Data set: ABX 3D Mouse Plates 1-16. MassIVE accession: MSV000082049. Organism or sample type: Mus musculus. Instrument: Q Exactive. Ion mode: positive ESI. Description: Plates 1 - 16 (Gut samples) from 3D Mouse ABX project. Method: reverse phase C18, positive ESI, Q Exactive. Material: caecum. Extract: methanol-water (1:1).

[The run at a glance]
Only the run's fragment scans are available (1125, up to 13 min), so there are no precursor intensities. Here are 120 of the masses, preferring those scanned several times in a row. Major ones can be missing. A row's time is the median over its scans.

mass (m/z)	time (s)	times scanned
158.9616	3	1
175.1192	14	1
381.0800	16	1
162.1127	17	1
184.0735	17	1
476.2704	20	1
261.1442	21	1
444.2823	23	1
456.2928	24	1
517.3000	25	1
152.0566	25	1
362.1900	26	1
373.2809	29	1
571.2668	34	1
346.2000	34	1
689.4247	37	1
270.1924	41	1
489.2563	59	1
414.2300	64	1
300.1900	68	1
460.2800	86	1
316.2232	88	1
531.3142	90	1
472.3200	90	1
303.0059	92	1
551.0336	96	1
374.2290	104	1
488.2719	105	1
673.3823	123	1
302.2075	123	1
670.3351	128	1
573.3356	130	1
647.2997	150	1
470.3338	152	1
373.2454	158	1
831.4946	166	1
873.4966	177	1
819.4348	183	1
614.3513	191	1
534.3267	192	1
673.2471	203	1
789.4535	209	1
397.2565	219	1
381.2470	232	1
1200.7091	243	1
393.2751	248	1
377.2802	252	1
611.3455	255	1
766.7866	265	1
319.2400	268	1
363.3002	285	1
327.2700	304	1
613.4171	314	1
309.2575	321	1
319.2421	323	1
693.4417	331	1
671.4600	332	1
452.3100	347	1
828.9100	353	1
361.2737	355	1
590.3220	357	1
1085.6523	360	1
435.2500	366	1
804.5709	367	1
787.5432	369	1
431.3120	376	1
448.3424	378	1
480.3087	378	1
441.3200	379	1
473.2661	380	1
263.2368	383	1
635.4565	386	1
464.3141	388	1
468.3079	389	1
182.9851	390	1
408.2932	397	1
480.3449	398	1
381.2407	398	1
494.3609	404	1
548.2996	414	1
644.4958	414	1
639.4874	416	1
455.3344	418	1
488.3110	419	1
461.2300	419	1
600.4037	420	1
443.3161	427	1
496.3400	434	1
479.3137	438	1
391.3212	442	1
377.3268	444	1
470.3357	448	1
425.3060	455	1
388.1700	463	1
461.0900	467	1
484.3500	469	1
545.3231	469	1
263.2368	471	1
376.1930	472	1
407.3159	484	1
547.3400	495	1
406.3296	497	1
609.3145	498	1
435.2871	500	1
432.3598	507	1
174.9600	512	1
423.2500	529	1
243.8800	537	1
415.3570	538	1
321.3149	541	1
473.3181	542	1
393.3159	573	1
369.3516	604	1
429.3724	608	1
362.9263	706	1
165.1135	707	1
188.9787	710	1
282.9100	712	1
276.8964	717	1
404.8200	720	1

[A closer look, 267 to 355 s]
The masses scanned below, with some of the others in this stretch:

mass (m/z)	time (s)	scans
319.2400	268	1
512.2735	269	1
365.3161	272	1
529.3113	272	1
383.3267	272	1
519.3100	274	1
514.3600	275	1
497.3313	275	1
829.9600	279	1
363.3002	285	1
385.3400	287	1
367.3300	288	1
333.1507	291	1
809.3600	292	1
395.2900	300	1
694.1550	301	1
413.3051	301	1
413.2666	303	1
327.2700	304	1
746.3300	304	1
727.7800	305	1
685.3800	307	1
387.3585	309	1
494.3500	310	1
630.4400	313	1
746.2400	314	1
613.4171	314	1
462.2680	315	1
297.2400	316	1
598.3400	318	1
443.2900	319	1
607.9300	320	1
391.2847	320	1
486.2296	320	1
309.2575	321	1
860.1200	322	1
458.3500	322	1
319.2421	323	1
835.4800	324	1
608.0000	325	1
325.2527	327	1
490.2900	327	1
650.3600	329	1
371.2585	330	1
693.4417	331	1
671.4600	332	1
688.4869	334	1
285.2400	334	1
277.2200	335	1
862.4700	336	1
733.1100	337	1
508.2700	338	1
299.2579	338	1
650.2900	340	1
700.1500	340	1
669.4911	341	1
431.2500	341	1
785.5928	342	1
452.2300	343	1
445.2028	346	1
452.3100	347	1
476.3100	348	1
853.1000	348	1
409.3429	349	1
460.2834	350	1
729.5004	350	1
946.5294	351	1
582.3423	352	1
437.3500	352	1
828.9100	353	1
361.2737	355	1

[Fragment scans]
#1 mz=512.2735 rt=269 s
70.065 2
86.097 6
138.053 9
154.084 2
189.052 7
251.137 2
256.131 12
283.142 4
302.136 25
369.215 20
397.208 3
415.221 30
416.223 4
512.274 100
C26H39N3NaO6+; most likely C26H39N3O6 as [M+Na]+. No structure assigned. Confidence 0.97.
Fragment ions: 512.274: C26H39N3NaO6+ (precursor); 415.221: C21H32N2NaO5+; 369.215: C20H30N2NaO3+; 283.142: C15H20N2NaO2+; 256.131: C14H19NNaO2+; 251.137: C11H20N2NaO3+; 189.052: C9H10NaO3+; 154.084: C6H13NNaO2+; 138.053: C5H9NNaO2+; 86.097: C5H12N+; 70.065: C4H8N+

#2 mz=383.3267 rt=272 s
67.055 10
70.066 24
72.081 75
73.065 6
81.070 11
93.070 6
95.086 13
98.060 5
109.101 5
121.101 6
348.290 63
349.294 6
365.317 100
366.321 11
C22H43N2O3+; most likely C22H42N2O3 as [M+H]+. No structure assigned. Confidence 0.98.
Fragment ions: 365.317: C22H41N2O2+; 348.290: C22H38NO2+; 121.101: C9H13+; 109.101: C8H13+; 98.060: C5H8NO+; 95.086: C7H11+; 93.070: C7H9+; 81.070: C6H9+; 73.065: C4H9O+; 72.081: C4H10N+; 70.066: C4H8N+; 67.055: C5H7+

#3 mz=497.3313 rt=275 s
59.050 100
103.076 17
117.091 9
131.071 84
The ion is C24H49O10+. Confidence 0.97.
Fragment ions: 131.071: C6H11O3+; 117.091: C6H13O2+; 103.076: C5H11O2+; 59.050: C3H7O+

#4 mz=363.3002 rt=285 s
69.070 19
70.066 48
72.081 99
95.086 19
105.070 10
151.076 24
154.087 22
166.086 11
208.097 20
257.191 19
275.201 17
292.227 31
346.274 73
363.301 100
The ion is C22H39N2O2+. Confidence 0.99.
Fragment ions: 363.301: C22H39N2O2+ (precursor); 346.274: C22H36NO2+; 292.227: C18H30NO2+; 275.201: C18H27O2+; 166.086: C9H12NO2+; 154.087: C8H12NO2+; 151.076: C9H11O2+; 105.070: C8H9+; 95.086: C7H11+; 72.081: C4H10N+; 70.066: C4H8N+; 69.070: C5H9+

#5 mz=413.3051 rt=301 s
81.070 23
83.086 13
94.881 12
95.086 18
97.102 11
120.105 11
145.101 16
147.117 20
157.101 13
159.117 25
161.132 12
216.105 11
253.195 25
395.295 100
The ion is C27H41O3+. Confidence 1.00.
Fragment ions: 395.295: C27H39O2+; 253.195: C19H25+; 161.132: C12H17+; 159.117: C12H15+; 157.101: C12H13+; 147.117: C11H15+; 145.101: C11H13+; 97.102: C7H13+; 95.086: C7H11+; 83.086: C6H11+; 81.070: C6H9+

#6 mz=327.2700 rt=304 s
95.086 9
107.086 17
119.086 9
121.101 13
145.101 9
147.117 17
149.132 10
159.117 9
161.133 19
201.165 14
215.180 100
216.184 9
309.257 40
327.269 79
The ion is C23H35O+. Confidence 1.00. Class: Steroids and steroid derivatives.
Possible structures for C23H34O [M+H]+ (probability): C=C1C=CCC23CCC4C(CCC5CC(O)CCC54C)C2CCC13, p=7%; C#CC(C)C1CCC2C3CC=C4CC(O)CCC4(C)C3CCC12C, p=6%; CC1CC(O)CC2CCC3=C4CCC5CCCCC5C4=CCC3C12, p=3%; none of these, p=84%
Fragment ions: 327.269: C23H35O+ (precursor); 309.257: C23H33+; 215.180: C16H23+; 201.165: C15H21+; 161.133: C12H17+; 159.117: C12H15+; 149.132: C11H17+; 147.117: C11H15+; 145.101: C11H13+; 121.101: C9H13+; 119.086: C9H11+; 107.086: C8H11+; 95.086: C7H11+

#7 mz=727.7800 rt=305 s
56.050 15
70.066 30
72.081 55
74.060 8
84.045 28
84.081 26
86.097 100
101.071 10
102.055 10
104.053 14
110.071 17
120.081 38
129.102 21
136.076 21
Candidate ion formulas, none certain: C50H99N2+ 0.60. Under C50H99N2+: fragments: 120.081 C8H10N+, 86.097 C5H12N+, 84.081 C5H10N+, 72.081 C4H10N+, 70.066 C4H8N+, 56.050 C3H6N+.

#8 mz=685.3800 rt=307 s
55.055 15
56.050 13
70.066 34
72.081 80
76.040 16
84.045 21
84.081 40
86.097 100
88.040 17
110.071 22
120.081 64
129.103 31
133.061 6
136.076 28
Fragments with one fitting formula: 136.076 C8H10NO+, 129.103 C6H13N2O+, 120.081 C8H10N+, 110.071 C5H8N3+, 88.040 C3H6NO2+, 86.097 C5H12N+, 84.081 C5H10N+, 84.045 C4H6NO+, 76.040 C2H6NO2+, 72.081 C4H10N+, 70.066 C4H8N+, 56.050 C3H6N+, 55.055 C4H7+. Commonly read as 136.076 (tyrosine immonium), 120.081 (phenylalanine immonium), 110.071 (histidine immonium), though other structures fit.

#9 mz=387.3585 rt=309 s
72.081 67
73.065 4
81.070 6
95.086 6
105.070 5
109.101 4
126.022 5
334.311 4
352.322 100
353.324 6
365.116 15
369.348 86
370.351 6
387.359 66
C22H47N2O3+; most likely C22H46N2O3 as [M+H]+. No structure assigned. Confidence 0.99.
Possible structures for C22H46N2O3 [M+H]+ (probability): CCCCCCCCC(O)C(O)CCCCCCCC(=O)NCCCCN (in silico), p=11%; none of these, p=89%
Fragment ions: 387.359: C22H47N2O3+ (precursor); 369.348: C22H45N2O2+; 352.322: C22H42NO2+; 105.070: C8H9+; 95.086: C7H11+; 81.070: C6H9+; 72.081: C4H10N+

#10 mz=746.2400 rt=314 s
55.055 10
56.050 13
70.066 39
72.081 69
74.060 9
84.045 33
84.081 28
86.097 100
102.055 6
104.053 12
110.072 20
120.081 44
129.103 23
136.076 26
Fragments with one fitting formula: 136.076 C8H10NO+, 129.103 C6H13N2O+, 120.081 C8H10N+, 110.072 C5H8N3+, 102.055 C4H8NO2+, 86.097 C5H12N+, 84.081 C5H10N+, 84.045 C4H6NO+, 74.060 C3H8NO+, 72.081 C4H10N+, 70.066 C4H8N+, 56.050 C3H6N+, 55.055 C4H7+. Commonly read as 136.076 (tyrosine immonium), 120.081 (phenylalanine immonium), 110.072 (histidine immonium), though other structures fit. Candidate ion formulas, none certain: C34H40N3O16+ 0.26.

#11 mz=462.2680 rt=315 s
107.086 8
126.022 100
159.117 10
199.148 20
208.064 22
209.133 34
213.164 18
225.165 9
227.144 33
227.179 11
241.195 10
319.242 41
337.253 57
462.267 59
Best ion formula, uncertain: C26H40NO4S+. Confidence 0.64.
Fragment ions: 462.267: C26H40NO4S+ (precursor); 337.253: C24H33O+; 319.242: C24H31+; 241.195: C18H25+; 227.179: C17H23+; 227.144: C16H19O+; 225.165: C17H21+; 213.164: C16H21+; 209.133: C16H17+; 208.064: C7H14NO4S+; 199.148: C15H19+; 159.117: C12H15+; 126.022: C2H8NO3S+; 107.086: C8H11+

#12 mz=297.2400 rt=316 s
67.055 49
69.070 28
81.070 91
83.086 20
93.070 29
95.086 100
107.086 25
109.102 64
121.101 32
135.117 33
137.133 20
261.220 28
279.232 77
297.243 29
Mass differences fit 2 H2O to 261.220. Fragments with one fitting formula: 95.086 C7H11+, 93.070 C7H9+, 83.086 C6H11+, 81.070 C6H9+, 69.070 C5H9+, 67.055 C5H7+.

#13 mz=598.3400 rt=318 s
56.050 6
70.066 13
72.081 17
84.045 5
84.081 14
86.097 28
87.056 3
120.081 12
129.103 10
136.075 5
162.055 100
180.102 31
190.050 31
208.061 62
Fragments with one fitting formula: 129.103 C6H13N2O+, 120.081 C8H10N+, 86.097 C5H12N+, 84.081 C5H10N+, 84.045 C4H6NO+, 72.081 C4H10N+, 70.066 C4H8N+, 56.050 C3H6N+. Commonly read as 86.097 (leucine or isoleucine immonium), though other structures fit.

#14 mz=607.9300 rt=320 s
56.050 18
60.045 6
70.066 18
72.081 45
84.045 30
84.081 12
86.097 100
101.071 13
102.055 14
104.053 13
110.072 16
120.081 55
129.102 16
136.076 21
Fragments with one fitting formula: 136.076 C8H10NO+, 129.102 C6H13N2O+, 120.081 C8H10N+, 110.072 C5H8N3+, 102.055 C4H8NO2+, 101.071 C4H9N2O+, 86.097 C5H12N+, 84.081 C5H10N+, 84.045 C4H6NO+, 72.081 C4H10N+, 70.066 C4H8N+, 60.045 C2H6NO+, 56.050 C3H6N+. Commonly read as 136.076 (tyrosine immonium), 120.081 (phenylalanine immonium), 110.072 (histidine immonium), though other structures fit.

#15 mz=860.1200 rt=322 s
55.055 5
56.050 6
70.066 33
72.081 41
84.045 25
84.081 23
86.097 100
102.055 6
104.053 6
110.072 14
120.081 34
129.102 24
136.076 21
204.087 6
Fragments with one fitting formula: 136.076 C8H10NO+, 129.102 C6H13N2O+, 120.081 C8H10N+, 110.072 C5H8N3+, 102.055 C4H8NO2+, 86.097 C5H12N+, 84.081 C5H10N+, 84.045 C4H6NO+, 72.081 C4H10N+, 70.066 C4H8N+, 56.050 C3H6N+. Commonly read as 136.076 (tyrosine immonium), 120.081 (phenylalanine immonium), 86.097 (leucine or isoleucine immonium), though other structures fit.

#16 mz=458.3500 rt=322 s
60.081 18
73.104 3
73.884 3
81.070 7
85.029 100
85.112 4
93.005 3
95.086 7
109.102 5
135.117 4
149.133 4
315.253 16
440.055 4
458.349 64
acylcarnitine; CAR 18:1;O2; C25H47NO6; [M+H]+.
Fragment ions: 458.349: C25H48NO6+ (precursor); 315.253: C18H35O4+; 109.102: C8H13+; 95.086: C7H11+; 85.029: C4H5O2+; 81.070: C6H9+; 60.081: C3H10N+

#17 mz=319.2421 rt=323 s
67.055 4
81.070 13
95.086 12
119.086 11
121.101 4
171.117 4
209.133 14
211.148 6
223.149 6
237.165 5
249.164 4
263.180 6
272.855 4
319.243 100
Best ion formula, uncertain: C24H31+. Confidence 0.86.
Fragment ions: 319.243: C24H31+ (precursor); 263.180: C20H23+; 249.164: C19H21+; 237.165: C18H21+; 223.149: C17H19+; 211.148: C16H19+; 209.133: C16H17+; 171.117: C13H15+; 121.101: C9H13+; 119.086: C9H11+; 95.086: C7H11+; 81.070: C6H9+; 67.055: C5H7+

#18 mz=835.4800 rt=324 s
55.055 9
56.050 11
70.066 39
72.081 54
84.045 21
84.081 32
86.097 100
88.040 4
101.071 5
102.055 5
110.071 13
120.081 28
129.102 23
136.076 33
Fragments with one fitting formula: 136.076 C8H10NO+, 129.102 C6H13N2O+, 120.081 C8H10N+, 110.071 C5H8N3+, 102.055 C4H8NO2+, 86.097 C5H12N+, 84.081 C5H10N+, 84.045 C4H6NO+, 72.081 C4H10N+, 70.066 C4H8N+, 56.050 C3H6N+, 55.055 C4H7+. Commonly read as 136.076 (tyrosine immonium), 120.081 (phenylalanine immonium), 86.097 (leucine or isoleucine immonium), though other structures fit.

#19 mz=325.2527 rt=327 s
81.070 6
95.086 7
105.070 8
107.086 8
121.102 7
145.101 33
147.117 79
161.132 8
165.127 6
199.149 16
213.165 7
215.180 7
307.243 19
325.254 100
The ion is C23H33O+. Confidence 0.99.
Fragment ions: 325.254: C23H33O+ (precursor); 307.243: C23H31+; 215.180: C16H23+; 213.165: C16H21+; 199.149: C15H19+; 165.127: C11H17O+; 161.132: C12H17+; 147.117: C11H15+; 145.101: C11H13+; 121.102: C9H13+; 107.086: C8H11+; 105.070: C8H9+; 95.086: C7H11+; 81.070: C6H9+

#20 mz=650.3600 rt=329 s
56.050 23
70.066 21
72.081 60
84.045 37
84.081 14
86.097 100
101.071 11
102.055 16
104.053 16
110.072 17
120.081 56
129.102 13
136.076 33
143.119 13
Fragments with one fitting formula: 143.119 C7H15N2O+, 136.076 C8H10NO+, 129.102 C6H13N2O+, 120.081 C8H10N+, 110.072 C5H8N3+, 102.055 C4H8NO2+, 101.071 C4H9N2O+, 86.097 C5H12N+, 84.081 C5H10N+, 84.045 C4H6NO+, 72.081 C4H10N+, 70.066 C4H8N+, 56.050 C3H6N+. Commonly read as 136.076 (tyrosine immonium), 120.081 (phenylalanine immonium), 110.072 (histidine immonium), though other structures fit.

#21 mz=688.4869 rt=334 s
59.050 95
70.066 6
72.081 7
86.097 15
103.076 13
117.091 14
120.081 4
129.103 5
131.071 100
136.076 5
C33H70NO13+; most likely C33H66O13 as [M+NH4]+. No structure assigned. Confidence 0.96.
Possible structures for C33H66O13 [M+NH4]+ (probability): CC(O)COC(C)COC(C)COC(C)COC(C)COC(C)COC(C)COC(C)COC(C)COC(C)COC(C)C(=O)O (in silico), p=10%; CC(O)COC(C)COC(C)COC(C)COC(C)COC(C)COC(C)COC(C)COC(C)COC(C)COCCC(=O)O, p=8%; none of these, p=82%
Fragment ions: 131.071: C6H11O3+; 117.091: C6H13O2+; 103.076: C5H11O2+; 59.050: C3H7O+

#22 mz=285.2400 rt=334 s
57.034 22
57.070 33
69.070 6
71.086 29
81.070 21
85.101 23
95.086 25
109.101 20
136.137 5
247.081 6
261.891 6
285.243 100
Best ion formula, uncertain: C17H33O3+. Confidence 0.80.
Fragment ions: 285.243: C17H33O3+ (precursor); 109.101: C8H13+; 95.086: C7H11+; 85.101: C6H13+; 81.070: C6H9+; 71.086: C5H11+; 69.070: C5H9+; 57.070: C4H9+; 57.034: C3H5O+

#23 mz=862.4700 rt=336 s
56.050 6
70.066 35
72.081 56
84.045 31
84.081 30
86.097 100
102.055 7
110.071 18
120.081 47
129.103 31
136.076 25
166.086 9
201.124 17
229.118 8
Fragments with one fitting formula: 136.076 C8H10NO+, 129.103 C6H13N2O+, 120.081 C8H10N+, 110.071 C5H8N3+, 102.055 C4H8NO2+, 86.097 C5H12N+, 84.081 C5H10N+, 84.045 C4H6NO+, 72.081 C4H10N+, 70.066 C4H8N+, 56.050 C3H6N+. Commonly read as 136.076 (tyrosine immonium), 120.081 (phenylalanine immonium), 110.071 (histidine immonium), though other structures fit.

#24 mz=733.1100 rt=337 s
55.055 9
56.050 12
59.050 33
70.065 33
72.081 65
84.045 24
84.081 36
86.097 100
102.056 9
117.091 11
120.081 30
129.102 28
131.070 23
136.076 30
Fragments with one fitting formula: 136.076 C8H10NO+, 131.070 C6H11O3+, 129.102 C6H13N2O+, 120.081 C8H10N+, 117.091 C6H13O2+, 102.056 C4H8NO2+, 86.097 C5H12N+, 84.081 C5H10N+, 84.045 C4H6NO+, 72.081 C4H10N+, 70.065 C4H8N+, 59.050 C3H7O+, 56.050 C3H6N+, 55.055 C4H7+. Commonly read as 136.076 (tyrosine immonium), 120.081 (phenylalanine immonium), 86.097 (leucine or isoleucine immonium), though other structures fit.

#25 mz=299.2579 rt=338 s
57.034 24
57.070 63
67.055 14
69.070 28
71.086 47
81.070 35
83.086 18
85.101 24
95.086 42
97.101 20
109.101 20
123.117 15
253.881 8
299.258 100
The ion is C18H35O3+. Confidence 1.00. Class: Glycerolipids.
Fragment ions: 299.258: C18H35O3+ (precursor); 123.117: C9H15+; 109.101: C8H13+; 97.101: C7H13+; 95.086: C7H11+; 85.101: C6H13+; 83.086: C6H11+; 81.070: C6H9+; 71.086: C5H11+; 69.070: C5H9+; 67.055: C5H7+; 57.070: C4H9+; 57.034: C3H5O+

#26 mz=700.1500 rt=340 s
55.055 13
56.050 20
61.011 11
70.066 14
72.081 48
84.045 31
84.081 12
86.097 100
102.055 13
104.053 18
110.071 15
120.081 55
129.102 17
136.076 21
Fragments with one fitting formula: 136.076 C8H10NO+, 129.102 C6H13N2O+, 120.081 C8H10N+, 110.071 C5H8N3+, 102.055 C4H8NO2+, 86.097 C5H12N+, 84.081 C5H10N+, 84.045 C4H6NO+, 72.081 C4H10N+, 70.066 C4H8N+, 56.050 C3H6N+, 55.055 C4H7+. Commonly read as 136.076 (tyrosine immonium), 120.081 (phenylalanine immonium), 86.097 (leucine or isoleucine immonium), though other structures fit.

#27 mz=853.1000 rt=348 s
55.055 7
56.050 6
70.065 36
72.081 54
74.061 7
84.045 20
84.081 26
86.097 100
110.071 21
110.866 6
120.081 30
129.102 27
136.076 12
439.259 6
Fragments with one fitting formula: 136.076 C8H10NO+, 129.102 C6H13N2O+, 120.081 C8H10N+, 110.071 C5H8N3+, 86.097 C5H12N+, 84.081 C5H10N+, 84.045 C4H6NO+, 74.061 C3H8NO+, 72.081 C4H10N+, 70.065 C4H8N+, 56.050 C3H6N+, 55.055 C4H7+. Commonly read as 120.081 (phenylalanine immonium), 110.071 (histidine immonium), 86.097 (leucine or isoleucine immonium), though other structures fit.

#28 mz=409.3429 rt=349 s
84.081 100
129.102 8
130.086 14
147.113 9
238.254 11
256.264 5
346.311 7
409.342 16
C24H45N2O3+; most likely C24H44N2O3 as [M+H]+. No structure assigned. Confidence 0.98.
Fragment ions: 409.342: C24H45N2O3+ (precursor); 346.311: C23H40NO+; 256.264: C16H34NO+; 238.254: C16H32N+; 147.113: C6H15N2O2+; 130.086: C6H12NO2+; 129.102: C6H13N2O+; 84.081: C5H10N+

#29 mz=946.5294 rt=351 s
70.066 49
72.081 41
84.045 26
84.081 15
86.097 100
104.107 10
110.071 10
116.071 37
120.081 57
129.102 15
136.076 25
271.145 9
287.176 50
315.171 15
Fragments with one fitting formula: 136.076 C8H10NO+, 129.102 C6H13N2O+, 120.081 C8H10N+, 116.071 C5H10NO2+, 110.071 C5H8N3+, 104.107 C5H14NO+, 86.097 C5H12N+, 84.081 C5H10N+, 84.045 C4H6NO+, 72.081 C4H10N+, 70.066 C4H8N+. Commonly read as 136.076 (tyrosine immonium), 120.081 (phenylalanine immonium), 86.097 (leucine or isoleucine immonium), though other structures fit.

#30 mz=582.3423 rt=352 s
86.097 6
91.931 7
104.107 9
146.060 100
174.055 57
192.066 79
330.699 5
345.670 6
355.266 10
C34H48NO7+; most likely C34H47NO7 as [M+H]+. No structure assigned. Confidence 0.95.
Possible structures for C34H47NO7 [M+H]+ (probability): CC(CCC(=O)O)C1CCC2C3C(O)CC4CC(OC(=O)CC5C(=O)Nc6ccccc65)CCC4(C)C3CC(O)C12C (in silico), p=17%; none of these, p=83%
Fragment ions: 192.066: C10H10NO3+; 174.055: C10H8NO2+; 146.060: C9H8NO+; 104.107: C5H14NO+; 86.097: C5H12N+

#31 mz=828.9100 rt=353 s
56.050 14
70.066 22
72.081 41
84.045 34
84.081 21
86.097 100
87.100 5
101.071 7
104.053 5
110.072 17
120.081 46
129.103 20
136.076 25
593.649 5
Fragments with one fitting formula: 136.076 C8H10NO+, 129.103 C6H13N2O+, 120.081 C8H10N+, 110.072 C5H8N3+, 101.071 C4H9N2O+, 86.097 C5H12N+, 84.081 C5H10N+, 84.045 C4H6NO+, 72.081 C4H10N+, 70.066 C4H8N+, 56.050 C3H6N+. Commonly read as 136.076 (tyrosine immonium), 120.081 (phenylalanine immonium), 110.072 (histidine immonium), though other structures fit.

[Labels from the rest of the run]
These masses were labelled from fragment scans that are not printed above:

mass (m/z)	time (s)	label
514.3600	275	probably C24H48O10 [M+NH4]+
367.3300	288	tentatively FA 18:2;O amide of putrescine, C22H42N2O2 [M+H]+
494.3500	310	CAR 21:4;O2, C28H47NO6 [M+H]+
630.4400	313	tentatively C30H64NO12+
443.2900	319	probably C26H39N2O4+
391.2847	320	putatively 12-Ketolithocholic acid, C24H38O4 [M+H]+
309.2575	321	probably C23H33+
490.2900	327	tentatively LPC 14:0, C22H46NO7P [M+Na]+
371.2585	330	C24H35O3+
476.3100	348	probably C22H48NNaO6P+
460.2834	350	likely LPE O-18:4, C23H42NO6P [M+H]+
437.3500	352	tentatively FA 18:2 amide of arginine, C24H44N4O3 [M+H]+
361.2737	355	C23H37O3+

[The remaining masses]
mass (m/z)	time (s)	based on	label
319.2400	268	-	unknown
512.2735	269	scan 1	probably C26H39N3O6 [M+Na]+
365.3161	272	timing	probably [M+H-H2O]+ of the molecule that gives 383.3267 (C22H42N2O3)
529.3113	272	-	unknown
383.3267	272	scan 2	probably C22H42N2O3 [M+H]+
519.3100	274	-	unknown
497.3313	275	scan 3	C24H49O10+
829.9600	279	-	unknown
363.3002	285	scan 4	C22H39N2O2+
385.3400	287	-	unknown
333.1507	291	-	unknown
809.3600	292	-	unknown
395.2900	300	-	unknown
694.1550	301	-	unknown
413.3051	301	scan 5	C27H41O3+
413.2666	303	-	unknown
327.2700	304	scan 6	C23H35O+
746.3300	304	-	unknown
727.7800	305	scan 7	unknown
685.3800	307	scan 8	unknown
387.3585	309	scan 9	probably C22H46N2O3 [M+H]+
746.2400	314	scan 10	unknown
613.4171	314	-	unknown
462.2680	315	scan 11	tentatively C26H40NO4S+
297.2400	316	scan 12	unknown
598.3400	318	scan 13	unknown
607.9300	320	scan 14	unknown
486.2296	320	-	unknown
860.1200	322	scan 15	unknown
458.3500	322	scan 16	CAR 18:1;O2, C25H47NO6 [M+H]+
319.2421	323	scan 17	tentatively C24H31+
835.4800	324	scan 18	unknown
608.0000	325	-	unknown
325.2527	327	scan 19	C23H33O+
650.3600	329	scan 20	unknown
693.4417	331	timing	probably [M+Na]+ of the molecule that gives 688.4869 (C33H66O13)
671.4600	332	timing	probably [M+H]+ of the molecule that gives 688.4869 (C33H66O13)
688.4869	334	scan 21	probably C33H66O13 [M+NH4]+
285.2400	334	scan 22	tentatively C17H33O3+
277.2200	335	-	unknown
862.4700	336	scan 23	unknown
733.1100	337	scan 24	unknown
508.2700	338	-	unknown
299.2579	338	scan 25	C18H35O3+
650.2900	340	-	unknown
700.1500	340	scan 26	unknown
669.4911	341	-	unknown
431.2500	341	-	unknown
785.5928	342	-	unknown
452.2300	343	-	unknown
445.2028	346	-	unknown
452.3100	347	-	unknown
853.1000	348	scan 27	unknown
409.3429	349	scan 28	probably C24H44N2O3 [M+H]+
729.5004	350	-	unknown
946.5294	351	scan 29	unknown
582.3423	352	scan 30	probably C34H47NO7 [M+H]+
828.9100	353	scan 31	unknown

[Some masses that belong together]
- At 272 s, 2 masses probably come from one molecule, C22H42N2O3: 383.3267 [M+H]+ and 365.3161 [M+H-H2O]+.
- At 334 s, 3 masses probably come from one molecule, C33H66O13: 688.4869 [M+NH4]+, 671.4600 [M+H]+ and 693.4417 [M+Na]+.